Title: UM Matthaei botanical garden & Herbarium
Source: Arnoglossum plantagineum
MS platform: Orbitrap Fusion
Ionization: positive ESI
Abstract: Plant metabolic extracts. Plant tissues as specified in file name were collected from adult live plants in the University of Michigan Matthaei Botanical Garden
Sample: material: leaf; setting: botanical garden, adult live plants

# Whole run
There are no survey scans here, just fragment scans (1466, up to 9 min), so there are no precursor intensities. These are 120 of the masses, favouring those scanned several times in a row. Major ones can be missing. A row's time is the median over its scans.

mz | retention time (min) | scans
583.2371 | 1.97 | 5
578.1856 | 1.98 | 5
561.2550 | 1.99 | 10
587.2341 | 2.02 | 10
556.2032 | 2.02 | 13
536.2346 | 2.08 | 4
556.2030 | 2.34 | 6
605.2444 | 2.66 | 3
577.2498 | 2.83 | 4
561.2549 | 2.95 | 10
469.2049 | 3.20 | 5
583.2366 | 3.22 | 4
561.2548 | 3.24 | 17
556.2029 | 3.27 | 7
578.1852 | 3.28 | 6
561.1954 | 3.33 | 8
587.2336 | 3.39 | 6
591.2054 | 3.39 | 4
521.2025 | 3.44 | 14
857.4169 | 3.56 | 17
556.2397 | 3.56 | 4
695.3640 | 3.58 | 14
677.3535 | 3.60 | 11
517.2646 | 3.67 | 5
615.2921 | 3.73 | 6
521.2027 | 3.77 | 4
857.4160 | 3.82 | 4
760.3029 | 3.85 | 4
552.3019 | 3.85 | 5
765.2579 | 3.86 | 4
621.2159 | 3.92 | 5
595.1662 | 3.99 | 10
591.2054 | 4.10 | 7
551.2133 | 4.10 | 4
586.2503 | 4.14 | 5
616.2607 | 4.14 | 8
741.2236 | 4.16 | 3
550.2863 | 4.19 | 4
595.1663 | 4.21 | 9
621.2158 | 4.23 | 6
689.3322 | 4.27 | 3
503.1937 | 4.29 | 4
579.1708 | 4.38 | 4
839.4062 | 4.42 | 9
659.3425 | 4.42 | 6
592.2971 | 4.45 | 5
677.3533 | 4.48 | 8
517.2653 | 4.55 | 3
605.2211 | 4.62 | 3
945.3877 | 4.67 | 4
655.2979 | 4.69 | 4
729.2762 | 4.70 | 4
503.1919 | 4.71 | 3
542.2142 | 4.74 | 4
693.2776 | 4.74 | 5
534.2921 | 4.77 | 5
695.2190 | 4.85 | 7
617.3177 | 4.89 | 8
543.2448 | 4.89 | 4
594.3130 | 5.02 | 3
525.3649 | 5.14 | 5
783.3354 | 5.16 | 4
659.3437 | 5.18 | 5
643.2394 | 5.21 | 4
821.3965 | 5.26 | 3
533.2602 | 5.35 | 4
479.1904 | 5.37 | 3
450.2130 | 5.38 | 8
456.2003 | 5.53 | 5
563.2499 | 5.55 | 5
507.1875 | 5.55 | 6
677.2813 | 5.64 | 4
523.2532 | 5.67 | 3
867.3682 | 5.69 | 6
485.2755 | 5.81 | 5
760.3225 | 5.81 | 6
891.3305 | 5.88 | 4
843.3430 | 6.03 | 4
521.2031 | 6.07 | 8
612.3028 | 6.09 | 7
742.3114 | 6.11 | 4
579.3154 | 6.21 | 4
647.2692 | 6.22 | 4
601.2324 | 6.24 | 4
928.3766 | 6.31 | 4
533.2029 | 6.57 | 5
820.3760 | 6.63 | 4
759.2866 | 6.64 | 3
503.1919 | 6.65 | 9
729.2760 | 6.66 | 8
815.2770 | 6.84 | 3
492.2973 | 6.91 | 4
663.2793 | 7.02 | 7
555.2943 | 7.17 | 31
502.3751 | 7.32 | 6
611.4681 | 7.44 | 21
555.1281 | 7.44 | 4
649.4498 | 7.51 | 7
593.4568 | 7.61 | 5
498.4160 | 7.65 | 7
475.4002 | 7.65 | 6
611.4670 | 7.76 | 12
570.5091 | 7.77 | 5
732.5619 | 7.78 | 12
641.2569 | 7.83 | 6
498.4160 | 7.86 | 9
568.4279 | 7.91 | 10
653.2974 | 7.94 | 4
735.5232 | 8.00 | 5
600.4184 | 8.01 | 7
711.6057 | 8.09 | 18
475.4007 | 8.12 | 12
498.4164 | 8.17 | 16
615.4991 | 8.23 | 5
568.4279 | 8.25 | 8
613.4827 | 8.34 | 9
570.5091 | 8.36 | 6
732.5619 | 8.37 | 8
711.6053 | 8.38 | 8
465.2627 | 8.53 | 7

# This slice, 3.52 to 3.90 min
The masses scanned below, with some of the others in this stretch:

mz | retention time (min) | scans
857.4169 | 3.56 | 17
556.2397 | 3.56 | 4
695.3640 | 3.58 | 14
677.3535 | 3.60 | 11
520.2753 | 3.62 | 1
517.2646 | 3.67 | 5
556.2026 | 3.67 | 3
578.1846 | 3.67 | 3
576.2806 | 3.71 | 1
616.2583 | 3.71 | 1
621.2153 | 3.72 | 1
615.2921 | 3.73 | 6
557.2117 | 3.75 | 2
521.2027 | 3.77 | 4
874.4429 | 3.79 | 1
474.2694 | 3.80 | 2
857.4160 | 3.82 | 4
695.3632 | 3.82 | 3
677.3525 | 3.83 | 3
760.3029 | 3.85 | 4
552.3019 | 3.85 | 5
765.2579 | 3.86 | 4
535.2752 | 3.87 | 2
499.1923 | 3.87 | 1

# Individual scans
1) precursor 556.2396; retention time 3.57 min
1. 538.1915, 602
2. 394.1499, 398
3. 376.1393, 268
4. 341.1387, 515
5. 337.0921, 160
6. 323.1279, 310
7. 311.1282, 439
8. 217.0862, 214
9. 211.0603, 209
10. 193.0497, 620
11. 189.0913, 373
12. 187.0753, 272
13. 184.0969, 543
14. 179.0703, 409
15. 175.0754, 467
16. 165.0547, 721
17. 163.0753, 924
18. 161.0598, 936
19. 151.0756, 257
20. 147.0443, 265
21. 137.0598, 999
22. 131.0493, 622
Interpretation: The ion is C26H38NO12+.
Fragment ions: m/z 131.0493 C9H7O+; m/z 137.0598 C8H9O2+; m/z 147.0443 C9H7O2+; m/z 151.0756 C9H11O2+; m/z 161.0598 C10H9O2+; m/z 163.0753 C10H11O2+; m/z 165.0547 C9H9O3+; m/z 175.0754 C11H11O2+; m/z 179.0703 C10H11O3+; m/z 184.0969 C9H14NO3+; m/z 187.0753 C12H11O2+; m/z 189.0913 C12H13O2+; m/z 193.0497 C10H9O4+; m/z 211.0603 C10H11O5+; m/z 217.0862 C13H13O3+; m/z 337.0921 C16H17O8+; m/z 376.1393 C19H22NO7+; m/z 394.1499 C19H24NO8+

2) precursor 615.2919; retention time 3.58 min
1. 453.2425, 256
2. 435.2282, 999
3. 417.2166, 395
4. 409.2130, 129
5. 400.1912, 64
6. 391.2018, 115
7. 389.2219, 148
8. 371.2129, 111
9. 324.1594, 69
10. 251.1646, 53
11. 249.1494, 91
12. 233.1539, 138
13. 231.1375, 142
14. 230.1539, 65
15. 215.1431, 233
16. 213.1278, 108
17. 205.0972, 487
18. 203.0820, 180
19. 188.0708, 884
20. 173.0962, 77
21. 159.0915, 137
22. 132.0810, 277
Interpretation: Formula candidates: C32H43N2O10+ 0.11. Losses from the precursor: C6H12O6 to 435.2282. Small ions: 159.0915 C10H11N2+, 132.0810 C9H10N+.

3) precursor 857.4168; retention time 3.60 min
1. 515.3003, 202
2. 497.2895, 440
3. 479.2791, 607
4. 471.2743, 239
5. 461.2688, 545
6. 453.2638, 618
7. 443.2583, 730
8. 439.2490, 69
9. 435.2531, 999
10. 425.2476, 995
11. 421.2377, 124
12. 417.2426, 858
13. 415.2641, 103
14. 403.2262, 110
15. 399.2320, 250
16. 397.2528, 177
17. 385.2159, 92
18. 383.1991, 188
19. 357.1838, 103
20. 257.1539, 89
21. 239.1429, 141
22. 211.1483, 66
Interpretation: Likely formula C42H64O18 ([M+H]+, ion C42H65O18+).
Fragment ions: m/z 211.1483 C16H19+; m/z 239.1429 C17H19O+; m/z 257.1539 C17H21O2+; m/z 357.1838 C25H25O2+; m/z 383.1991 C27H27O2+; m/z 385.2159 C27H29O2+; m/z 397.2528 C29H33O+; m/z 399.2320 C28H31O2+; m/z 403.2262 C27H31O3+; m/z 415.2641 C29H35O2+; m/z 417.2426 C28H33O3+; m/z 421.2377 C27H33O4+; m/z 425.2476 C30H33O2+; m/z 435.2531 C28H35O4+; m/z 439.2490 C27H35O5+; m/z 443.2583 C30H35O3+; m/z 453.2638 C28H37O5+; m/z 461.2688 C30H37O4+; m/z 471.2743 C28H39O6+; m/z 479.2791 C30H39O5+; m/z 497.2895 C30H41O6+; m/z 515.3003 C30H43O7+

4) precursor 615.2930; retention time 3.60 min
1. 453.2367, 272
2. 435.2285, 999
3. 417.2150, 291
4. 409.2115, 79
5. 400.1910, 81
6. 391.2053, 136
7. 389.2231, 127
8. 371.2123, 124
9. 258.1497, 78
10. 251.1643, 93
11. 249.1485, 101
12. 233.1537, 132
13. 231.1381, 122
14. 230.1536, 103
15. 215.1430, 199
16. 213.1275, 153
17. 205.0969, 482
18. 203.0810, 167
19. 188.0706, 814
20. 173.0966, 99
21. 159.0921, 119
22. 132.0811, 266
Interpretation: Losses from the precursor: C6H12O6 to 435.2285. Small ions: 159.0921 C10H11N2+, 132.0811 C9H10N+.

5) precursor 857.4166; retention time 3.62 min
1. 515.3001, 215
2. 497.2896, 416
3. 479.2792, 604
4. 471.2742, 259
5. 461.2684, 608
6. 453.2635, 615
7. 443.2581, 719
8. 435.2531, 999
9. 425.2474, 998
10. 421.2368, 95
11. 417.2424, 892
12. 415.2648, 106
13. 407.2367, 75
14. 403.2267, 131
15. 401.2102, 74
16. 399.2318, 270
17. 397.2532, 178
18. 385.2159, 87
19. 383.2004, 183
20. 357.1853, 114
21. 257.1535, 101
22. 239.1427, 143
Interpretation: Likely formula C42H64O18 ([M+H]+, ion C42H65O18+).
Fragment ions: m/z 239.1427 C17H19O+; m/z 257.1535 C17H21O2+; m/z 357.1853 C25H25O2+; m/z 383.2004 C27H27O2+; m/z 385.2159 C27H29O2+; m/z 397.2532 C29H33O+; m/z 399.2318 C28H31O2+; m/z 401.2102 C27H29O3+; m/z 403.2267 C27H31O3+; m/z 407.2367 C30H31O+; m/z 415.2648 C29H35O2+; m/z 417.2424 C28H33O3+; m/z 421.2368 C27H33O4+; m/z 425.2474 C30H33O2+; m/z 435.2531 C28H35O4+; m/z 443.2581 C30H35O3+; m/z 453.2635 C28H37O5+; m/z 461.2684 C30H37O4+; m/z 471.2742 C28H39O6+; m/z 479.2792 C30H39O5+; m/z 497.2896 C30H41O6+; m/z 515.3001 C30H43O7+

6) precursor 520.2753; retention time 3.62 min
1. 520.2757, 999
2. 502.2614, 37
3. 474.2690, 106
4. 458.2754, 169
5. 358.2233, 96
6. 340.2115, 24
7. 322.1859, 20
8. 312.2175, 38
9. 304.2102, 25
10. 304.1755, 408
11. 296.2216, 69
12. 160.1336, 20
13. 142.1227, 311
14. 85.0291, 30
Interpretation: Formula C24H41NO11 ([M+H]+), rings plus double bonds: 5. No structure assigned.
Fragment ions: m/z 85.0291 C4H5O2+; m/z 142.1227 C8H16NO+; m/z 160.1336 C8H18NO2+; m/z 296.2216 C17H30NO3+; m/z 304.1755 C14H26NO6+; m/z 312.2175 C17H30NO4+; m/z 322.1859 C14H28NO7+; m/z 340.2115 C18H30NO5+; m/z 358.2233 C18H32NO6+; m/z 458.2754 C23H40NO8+; m/z 474.2690 C23H40NO9+; m/z 520.2757 C24H42NO11+ precursor

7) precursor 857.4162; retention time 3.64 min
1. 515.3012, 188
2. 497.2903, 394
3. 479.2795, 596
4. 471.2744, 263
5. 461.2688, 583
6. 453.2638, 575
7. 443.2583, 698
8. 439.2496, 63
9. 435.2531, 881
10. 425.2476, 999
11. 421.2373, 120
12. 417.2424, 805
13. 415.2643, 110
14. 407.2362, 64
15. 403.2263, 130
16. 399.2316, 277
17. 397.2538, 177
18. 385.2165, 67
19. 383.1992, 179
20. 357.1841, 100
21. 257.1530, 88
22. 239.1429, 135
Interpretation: Likely formula C42H64O18 ([M+H]+, ion C42H65O18+).
Fragment ions: m/z 239.1429 C17H19O+; m/z 257.1530 C17H21O2+; m/z 357.1841 C25H25O2+; m/z 383.1992 C27H27O2+; m/z 385.2165 C27H29O2+; m/z 397.2538 C29H33O+; m/z 399.2316 C28H31O2+; m/z 403.2263 C27H31O3+; m/z 407.2362 C30H31O+; m/z 415.2643 C29H35O2+; m/z 417.2424 C28H33O3+; m/z 421.2373 C27H33O4+; m/z 425.2476 C30H33O2+; m/z 435.2531 C28H35O4+; m/z 439.2496 C27H35O5+; m/z 443.2583 C30H35O3+; m/z 453.2638 C28H37O5+; m/z 461.2688 C30H37O4+; m/z 471.2744 C28H39O6+; m/z 479.2795 C30H39O5+; m/z 497.2903 C30H41O6+; m/z 515.3012 C30H43O7+

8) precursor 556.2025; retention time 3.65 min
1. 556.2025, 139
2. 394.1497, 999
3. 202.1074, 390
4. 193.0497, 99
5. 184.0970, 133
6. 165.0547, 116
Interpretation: Ion formula probably C25H34NO13+.
Fragment ions: m/z 165.0547 C9H9O3+; m/z 184.0970 C9H14NO3+; m/z 193.0497 C10H9O4+; m/z 202.1074 C9H16NO4+; m/z 394.1497 C19H24NO8+; m/z 556.2025 C25H34NO13+ precursor

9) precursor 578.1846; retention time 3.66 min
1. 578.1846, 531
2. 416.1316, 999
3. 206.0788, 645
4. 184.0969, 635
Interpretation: Ion formula probably C25H33NNaO13+.
Fragment ions: m/z 184.0969 C9H14NO3+; m/z 206.0788 C9H13NNaO3+; m/z 416.1316 C19H23NNaO8+; m/z 578.1846 C25H33NNaO13+ precursor

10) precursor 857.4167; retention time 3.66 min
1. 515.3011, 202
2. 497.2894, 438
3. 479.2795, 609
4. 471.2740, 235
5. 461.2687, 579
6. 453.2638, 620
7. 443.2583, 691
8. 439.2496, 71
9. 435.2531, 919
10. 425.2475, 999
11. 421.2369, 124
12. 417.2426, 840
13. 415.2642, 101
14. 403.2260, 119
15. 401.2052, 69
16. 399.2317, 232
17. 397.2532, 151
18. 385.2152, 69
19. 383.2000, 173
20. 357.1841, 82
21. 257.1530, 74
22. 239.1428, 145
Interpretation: Likely formula C42H64O18 ([M+H]+, ion C42H65O18+).
Fragment ions: m/z 239.1428 C17H19O+; m/z 257.1530 C17H21O2+; m/z 357.1841 C25H25O2+; m/z 383.2000 C27H27O2+; m/z 385.2152 C27H29O2+; m/z 397.2532 C29H33O+; m/z 399.2317 C28H31O2+; m/z 403.2260 C27H31O3+; m/z 415.2642 C29H35O2+; m/z 417.2426 C28H33O3+; m/z 421.2369 C27H33O4+; m/z 425.2475 C30H33O2+; m/z 435.2531 C28H35O4+; m/z 439.2496 C27H35O5+; m/z 443.2583 C30H35O3+; m/z 453.2638 C28H37O5+; m/z 461.2687 C30H37O4+; m/z 471.2740 C28H39O6+; m/z 479.2795 C30H39O5+; m/z 497.2894 C30H41O6+; m/z 515.3011 C30H43O7+

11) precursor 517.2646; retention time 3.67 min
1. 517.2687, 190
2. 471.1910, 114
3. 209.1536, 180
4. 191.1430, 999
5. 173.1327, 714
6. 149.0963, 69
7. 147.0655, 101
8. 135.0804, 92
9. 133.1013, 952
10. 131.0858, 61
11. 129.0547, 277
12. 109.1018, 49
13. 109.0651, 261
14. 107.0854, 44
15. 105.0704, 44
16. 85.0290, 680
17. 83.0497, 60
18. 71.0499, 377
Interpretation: Likely formula C25H40O11 ([M+H]+, ion C25H41O11+).
Fragment ions: m/z 71.0499 C4H7O+; m/z 83.0497 C5H7O+; m/z 85.0290 C4H5O2+; m/z 105.0704 C8H9+; m/z 107.0854 C8H11+; m/z 109.0651 C7H9O+; m/z 109.1018 C8H13+; m/z 129.0547 C6H9O3+; m/z 131.0858 C10H11+; m/z 133.1013 C10H13+; m/z 135.0804 C9H11O+; m/z 147.0655 C6H11O4+; m/z 149.0963 C10H13O+; m/z 173.1327 C13H17+; m/z 191.1430 C13H19O+; m/z 209.1536 C13H21O2+; m/z 517.2687 C25H41O11+ precursor
Possible structures for C25H40O11 [M+H]+ (probability): CC(=O)C=CC1=C(C)CC(OC2OC(COC3OC(C)C(O)C(O)C3O)C(O)C(O)C2O)CC1(C)C (in silico) 12%; other 88%

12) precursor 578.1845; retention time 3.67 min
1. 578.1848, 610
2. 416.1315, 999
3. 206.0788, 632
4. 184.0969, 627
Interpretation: Ion formula probably C25H33NNaO13+.
Fragment ions: m/z 184.0969 C9H14NO3+; m/z 206.0788 C9H13NNaO3+; m/z 416.1315 C19H23NNaO8+; m/z 578.1848 C25H33NNaO13+ precursor

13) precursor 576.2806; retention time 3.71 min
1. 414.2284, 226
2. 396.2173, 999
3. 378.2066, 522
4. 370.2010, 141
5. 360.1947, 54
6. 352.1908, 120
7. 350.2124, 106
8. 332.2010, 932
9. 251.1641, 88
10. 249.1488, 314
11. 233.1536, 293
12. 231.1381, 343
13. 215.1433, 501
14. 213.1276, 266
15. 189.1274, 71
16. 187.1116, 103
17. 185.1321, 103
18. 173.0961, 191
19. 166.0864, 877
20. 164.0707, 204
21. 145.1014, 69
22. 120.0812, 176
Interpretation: Ion formula probably C30H42NO10+.
Fragment ions: m/z 120.0812 C8H10N+; m/z 145.1014 C11H13+; m/z 164.0707 C9H10NO2+; m/z 166.0864 C9H12NO2+; m/z 173.0961 C12H13O+; m/z 185.1321 C14H17+; m/z 187.1116 C13H15O+; m/z 189.1274 C13H17O+; m/z 213.1276 C15H17O+; m/z 215.1433 C15H19O+; m/z 231.1381 C15H19O2+; m/z 233.1536 C15H21O2+; m/z 249.1488 C15H21O3+; m/z 251.1641 C15H23O3+; m/z 332.2010 C23H26NO+; m/z 350.2124 C23H28NO2+; m/z 352.1908 C22H26NO3+; m/z 370.2010 C22H28NO4+; m/z 378.2066 C24H28NO3+; m/z 396.2173 C24H30NO4+; m/z 414.2284 C24H32NO5+

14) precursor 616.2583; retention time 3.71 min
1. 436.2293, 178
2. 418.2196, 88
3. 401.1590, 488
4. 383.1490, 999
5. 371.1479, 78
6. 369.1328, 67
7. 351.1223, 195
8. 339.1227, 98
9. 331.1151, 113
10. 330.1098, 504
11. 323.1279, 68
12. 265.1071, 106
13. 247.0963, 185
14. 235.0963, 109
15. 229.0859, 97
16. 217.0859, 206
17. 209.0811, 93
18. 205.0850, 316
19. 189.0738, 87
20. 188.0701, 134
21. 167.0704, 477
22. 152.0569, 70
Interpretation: Likely formula C28H38O14 ([M+NH4]+, ion C28H42NO14+).

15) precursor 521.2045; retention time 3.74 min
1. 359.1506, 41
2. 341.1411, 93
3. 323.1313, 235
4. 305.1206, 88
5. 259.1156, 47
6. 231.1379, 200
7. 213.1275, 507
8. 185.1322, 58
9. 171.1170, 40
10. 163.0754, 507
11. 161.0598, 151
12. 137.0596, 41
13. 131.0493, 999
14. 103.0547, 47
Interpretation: The ion is C26H33O11+.
Fragment ions: m/z 103.0547 C8H7+; m/z 131.0493 C9H7O+; m/z 137.0596 C8H9O2+; m/z 161.0598 C10H9O2+; m/z 163.0754 C10H11O2+; m/z 171.1170 C13H15+; m/z 185.1322 C14H17+; m/z 213.1275 C15H17O+; m/z 231.1379 C15H19O2+; m/z 359.1506 C20H23O6+

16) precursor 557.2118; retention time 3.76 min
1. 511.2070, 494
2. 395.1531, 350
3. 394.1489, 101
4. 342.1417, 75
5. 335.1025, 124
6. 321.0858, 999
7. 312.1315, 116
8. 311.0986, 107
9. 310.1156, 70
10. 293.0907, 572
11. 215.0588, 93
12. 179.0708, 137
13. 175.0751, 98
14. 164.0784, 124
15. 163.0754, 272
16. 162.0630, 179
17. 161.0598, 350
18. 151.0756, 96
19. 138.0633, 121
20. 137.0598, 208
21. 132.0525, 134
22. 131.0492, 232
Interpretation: Formula candidates: C28H33N2O10+ 0.37. Losses from the precursor: CH2O2 to 511.2070.

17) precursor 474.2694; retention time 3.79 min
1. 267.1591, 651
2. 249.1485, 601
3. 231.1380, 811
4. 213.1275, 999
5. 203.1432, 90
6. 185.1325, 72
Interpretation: Likely formula C23H36O9 ([M+NH4]+, ion C23H40NO9+).
Fragment ions: m/z 185.1325 C14H17+; m/z 203.1432 C14H19O+; m/z 213.1275 C15H17O+; m/z 231.1380 C15H19O2+; m/z 249.1485 C15H21O3+; m/z 267.1591 C15H23O4+

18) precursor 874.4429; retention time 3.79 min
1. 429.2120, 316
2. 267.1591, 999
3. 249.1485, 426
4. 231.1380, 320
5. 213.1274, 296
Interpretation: Ion formula probably C42H68NO18+. This ion alone may not settle the call.
Fragment ions: m/z 213.1274 C15H17O+; m/z 231.1380 C15H19O2+; m/z 249.1485 C15H21O3+; m/z 267.1591 C15H23O4+; m/z 429.2120 C21H33O9+

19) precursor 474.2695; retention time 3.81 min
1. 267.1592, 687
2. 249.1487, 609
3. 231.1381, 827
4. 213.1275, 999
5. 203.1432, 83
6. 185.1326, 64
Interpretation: Likely formula C23H36O9 ([M+NH4]+, ion C23H40NO9+).
Fragment ions: m/z 185.1326 C14H17+; m/z 203.1432 C14H19O+; m/z 213.1275 C15H17O+; m/z 231.1381 C15H19O2+; m/z 249.1487 C15H21O3+; m/z 267.1592 C15H23O4+

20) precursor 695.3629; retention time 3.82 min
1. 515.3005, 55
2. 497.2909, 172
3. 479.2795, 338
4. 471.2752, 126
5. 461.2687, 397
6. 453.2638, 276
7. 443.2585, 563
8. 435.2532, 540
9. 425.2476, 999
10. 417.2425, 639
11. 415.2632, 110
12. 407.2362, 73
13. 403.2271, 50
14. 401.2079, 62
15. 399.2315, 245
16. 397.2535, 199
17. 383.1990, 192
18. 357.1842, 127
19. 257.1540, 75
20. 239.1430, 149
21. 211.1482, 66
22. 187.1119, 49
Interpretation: Formula candidates: C40H57O6P2+ 0.11.

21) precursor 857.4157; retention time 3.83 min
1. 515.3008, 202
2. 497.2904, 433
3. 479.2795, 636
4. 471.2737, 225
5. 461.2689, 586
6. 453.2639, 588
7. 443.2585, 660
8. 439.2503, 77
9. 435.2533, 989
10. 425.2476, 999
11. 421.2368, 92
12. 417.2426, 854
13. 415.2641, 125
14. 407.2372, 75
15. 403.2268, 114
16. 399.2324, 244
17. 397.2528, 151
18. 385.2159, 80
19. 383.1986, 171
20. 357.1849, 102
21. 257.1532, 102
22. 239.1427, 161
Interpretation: Likely formula C42H64O18 ([M+H]+, ion C42H65O18+).
Fragment ions: m/z 239.1427 C17H19O+; m/z 257.1532 C17H21O2+; m/z 357.1849 C25H25O2+; m/z 385.2159 C27H29O2+; m/z 397.2528 C29H33O+; m/z 399.2324 C28H31O2+; m/z 403.2268 C27H31O3+; m/z 407.2372 C30H31O+; m/z 415.2641 C29H35O2+; m/z 417.2426 C28H33O3+; m/z 421.2368 C27H33O4+; m/z 425.2476 C30H33O2+; m/z 435.2533 C28H35O4+; m/z 439.2503 C27H35O5+; m/z 443.2585 C30H35O3+; m/z 453.2639 C28H37O5+; m/z 461.2689 C30H37O4+; m/z 471.2737 C28H39O6+; m/z 479.2795 C30H39O5+; m/z 497.2904 C30H41O6+; m/z 515.3008 C30H43O7+

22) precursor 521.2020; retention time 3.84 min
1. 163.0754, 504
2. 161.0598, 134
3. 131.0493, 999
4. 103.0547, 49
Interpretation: The ion is C26H33O11+.
Fragment ions: m/z 103.0547 C8H7+; m/z 131.0493 C9H7O+; m/z 161.0598 C10H9O2+; m/z 163.0754 C10H11O2+

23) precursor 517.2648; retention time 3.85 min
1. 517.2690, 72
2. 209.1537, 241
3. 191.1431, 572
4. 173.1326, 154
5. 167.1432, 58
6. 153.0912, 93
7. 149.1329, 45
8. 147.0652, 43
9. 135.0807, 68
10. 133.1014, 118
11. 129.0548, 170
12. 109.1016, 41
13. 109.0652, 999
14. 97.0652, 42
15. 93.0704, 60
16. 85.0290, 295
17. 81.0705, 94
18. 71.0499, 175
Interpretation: The ion is C25H41O11+. Class: Fatty Acyls.
Fragment ions: m/z 71.0499 C4H7O+; m/z 81.0705 C6H9+; m/z 85.0290 C4H5O2+; m/z 93.0704 C7H9+; m/z 97.0652 C6H9O+; m/z 109.0652 C7H9O+; m/z 109.1016 C8H13+; m/z 129.0548 C6H9O3+; m/z 133.1014 C10H13+; m/z 135.0807 C9H11O+; m/z 147.0652 C6H11O4+; m/z 149.1329 C11H17+; m/z 153.0912 C9H13O2+; m/z 167.1432 C11H19O+; m/z 173.1326 C13H17+; m/z 191.1431 C13H19O+; m/z 209.1537 C13H21O2+; m/z 517.2690 C25H41O11+ precursor

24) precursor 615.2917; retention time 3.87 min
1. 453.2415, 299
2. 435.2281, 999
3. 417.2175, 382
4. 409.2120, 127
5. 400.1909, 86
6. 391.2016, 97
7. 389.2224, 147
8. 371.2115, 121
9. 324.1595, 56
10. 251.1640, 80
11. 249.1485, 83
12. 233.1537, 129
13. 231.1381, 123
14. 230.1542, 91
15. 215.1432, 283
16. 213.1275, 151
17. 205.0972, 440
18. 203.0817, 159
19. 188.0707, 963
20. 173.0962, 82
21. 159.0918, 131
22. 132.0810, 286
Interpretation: Formula candidates: C32H43N2O10+ 0.31. Losses from the precursor: C6H10O5 to 453.2415, C6H12O6 to 435.2281. Small ions: 159.0918 C10H11N2+, 132.0810 C9H10N+.

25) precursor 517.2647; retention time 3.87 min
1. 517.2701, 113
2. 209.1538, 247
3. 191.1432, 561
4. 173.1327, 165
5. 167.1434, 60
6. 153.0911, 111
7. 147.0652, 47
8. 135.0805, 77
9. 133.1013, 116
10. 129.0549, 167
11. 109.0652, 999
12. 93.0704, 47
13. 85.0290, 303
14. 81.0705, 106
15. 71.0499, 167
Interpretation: Likely formula C25H40O11 ([M+H]+, ion C25H41O11+). Class: Fatty Acyls.
Fragment ions: m/z 71.0499 C4H7O+; m/z 81.0705 C6H9+; m/z 85.0290 C4H5O2+; m/z 93.0704 C7H9+; m/z 109.0652 C7H9O+; m/z 129.0549 C6H9O3+; m/z 133.1013 C10H13+; m/z 135.0805 C9H11O+; m/z 147.0652 C6H11O4+; m/z 153.0911 C9H13O2+; m/z 167.1434 C11H19O+; m/z 173.1327 C13H17+; m/z 191.1432 C13H19O+; m/z 209.1538 C13H21O2+; m/z 517.2701 C25H41O11+ precursor

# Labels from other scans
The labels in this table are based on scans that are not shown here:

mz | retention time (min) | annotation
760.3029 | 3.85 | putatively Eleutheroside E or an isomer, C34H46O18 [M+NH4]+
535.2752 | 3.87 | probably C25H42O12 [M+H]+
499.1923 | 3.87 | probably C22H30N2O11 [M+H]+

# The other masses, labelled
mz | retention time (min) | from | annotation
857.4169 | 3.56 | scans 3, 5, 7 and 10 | probably C42H64O18 [M+H]+
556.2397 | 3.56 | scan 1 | C26H38NO12+
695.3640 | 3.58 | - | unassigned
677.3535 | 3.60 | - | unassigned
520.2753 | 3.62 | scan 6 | probably C24H41NO11 [M+H]+
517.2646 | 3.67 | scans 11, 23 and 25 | probably C25H40O11 [M+H]+
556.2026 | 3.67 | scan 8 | tentatively C25H34NO13+
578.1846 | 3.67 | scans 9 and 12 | tentatively C25H33NNaO13+
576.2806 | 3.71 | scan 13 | tentatively C30H42NO10+
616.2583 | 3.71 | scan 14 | probably C28H38O14 [M+NH4]+
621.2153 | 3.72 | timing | probably [M+Na]+ of the molecule that gives 616.2583 (C28H38O14)
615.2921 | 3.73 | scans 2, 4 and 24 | unassigned
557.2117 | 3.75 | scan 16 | unassigned
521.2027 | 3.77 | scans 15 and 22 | C26H33O11+
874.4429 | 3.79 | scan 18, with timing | probably [M+NH4]+ of the molecule that gives 857.4160 (C42H64O18)
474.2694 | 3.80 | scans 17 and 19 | probably C23H36O9 [M+NH4]+
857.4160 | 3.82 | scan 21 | probably C42H64O18 [M+H]+
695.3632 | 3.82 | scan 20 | unassigned
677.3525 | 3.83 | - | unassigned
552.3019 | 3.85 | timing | probably [M+NH4]+ of the molecule that gives 535.2752 (C25H42O12)
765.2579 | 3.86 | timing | probably [M+Na]+ of the molecule that gives 760.3029 (putatively Eleutheroside E or an isomer)

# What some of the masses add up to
- At 3.71 min, 2 masses probably come from one molecule, C28H38O14: 616.2583 [M+NH4]+ and 621.2153 [M+Na]+.
- At 3.82 min, 2 masses probably come from one molecule, C42H64O18: 857.4160 [M+H]+ and 874.4429 [M+NH4]+.
- At 3.85 min, 2 masses probably come from one molecule, putatively Eleutheroside E or an isomer (C34H46O18): 760.3029 [M+NH4]+ and 765.2579 [M+Na]+.
- At 3.87 min, 2 masses probably come from one molecule, C25H42O12: 535.2752 [M+H]+ and 552.3019 [M+NH4]+.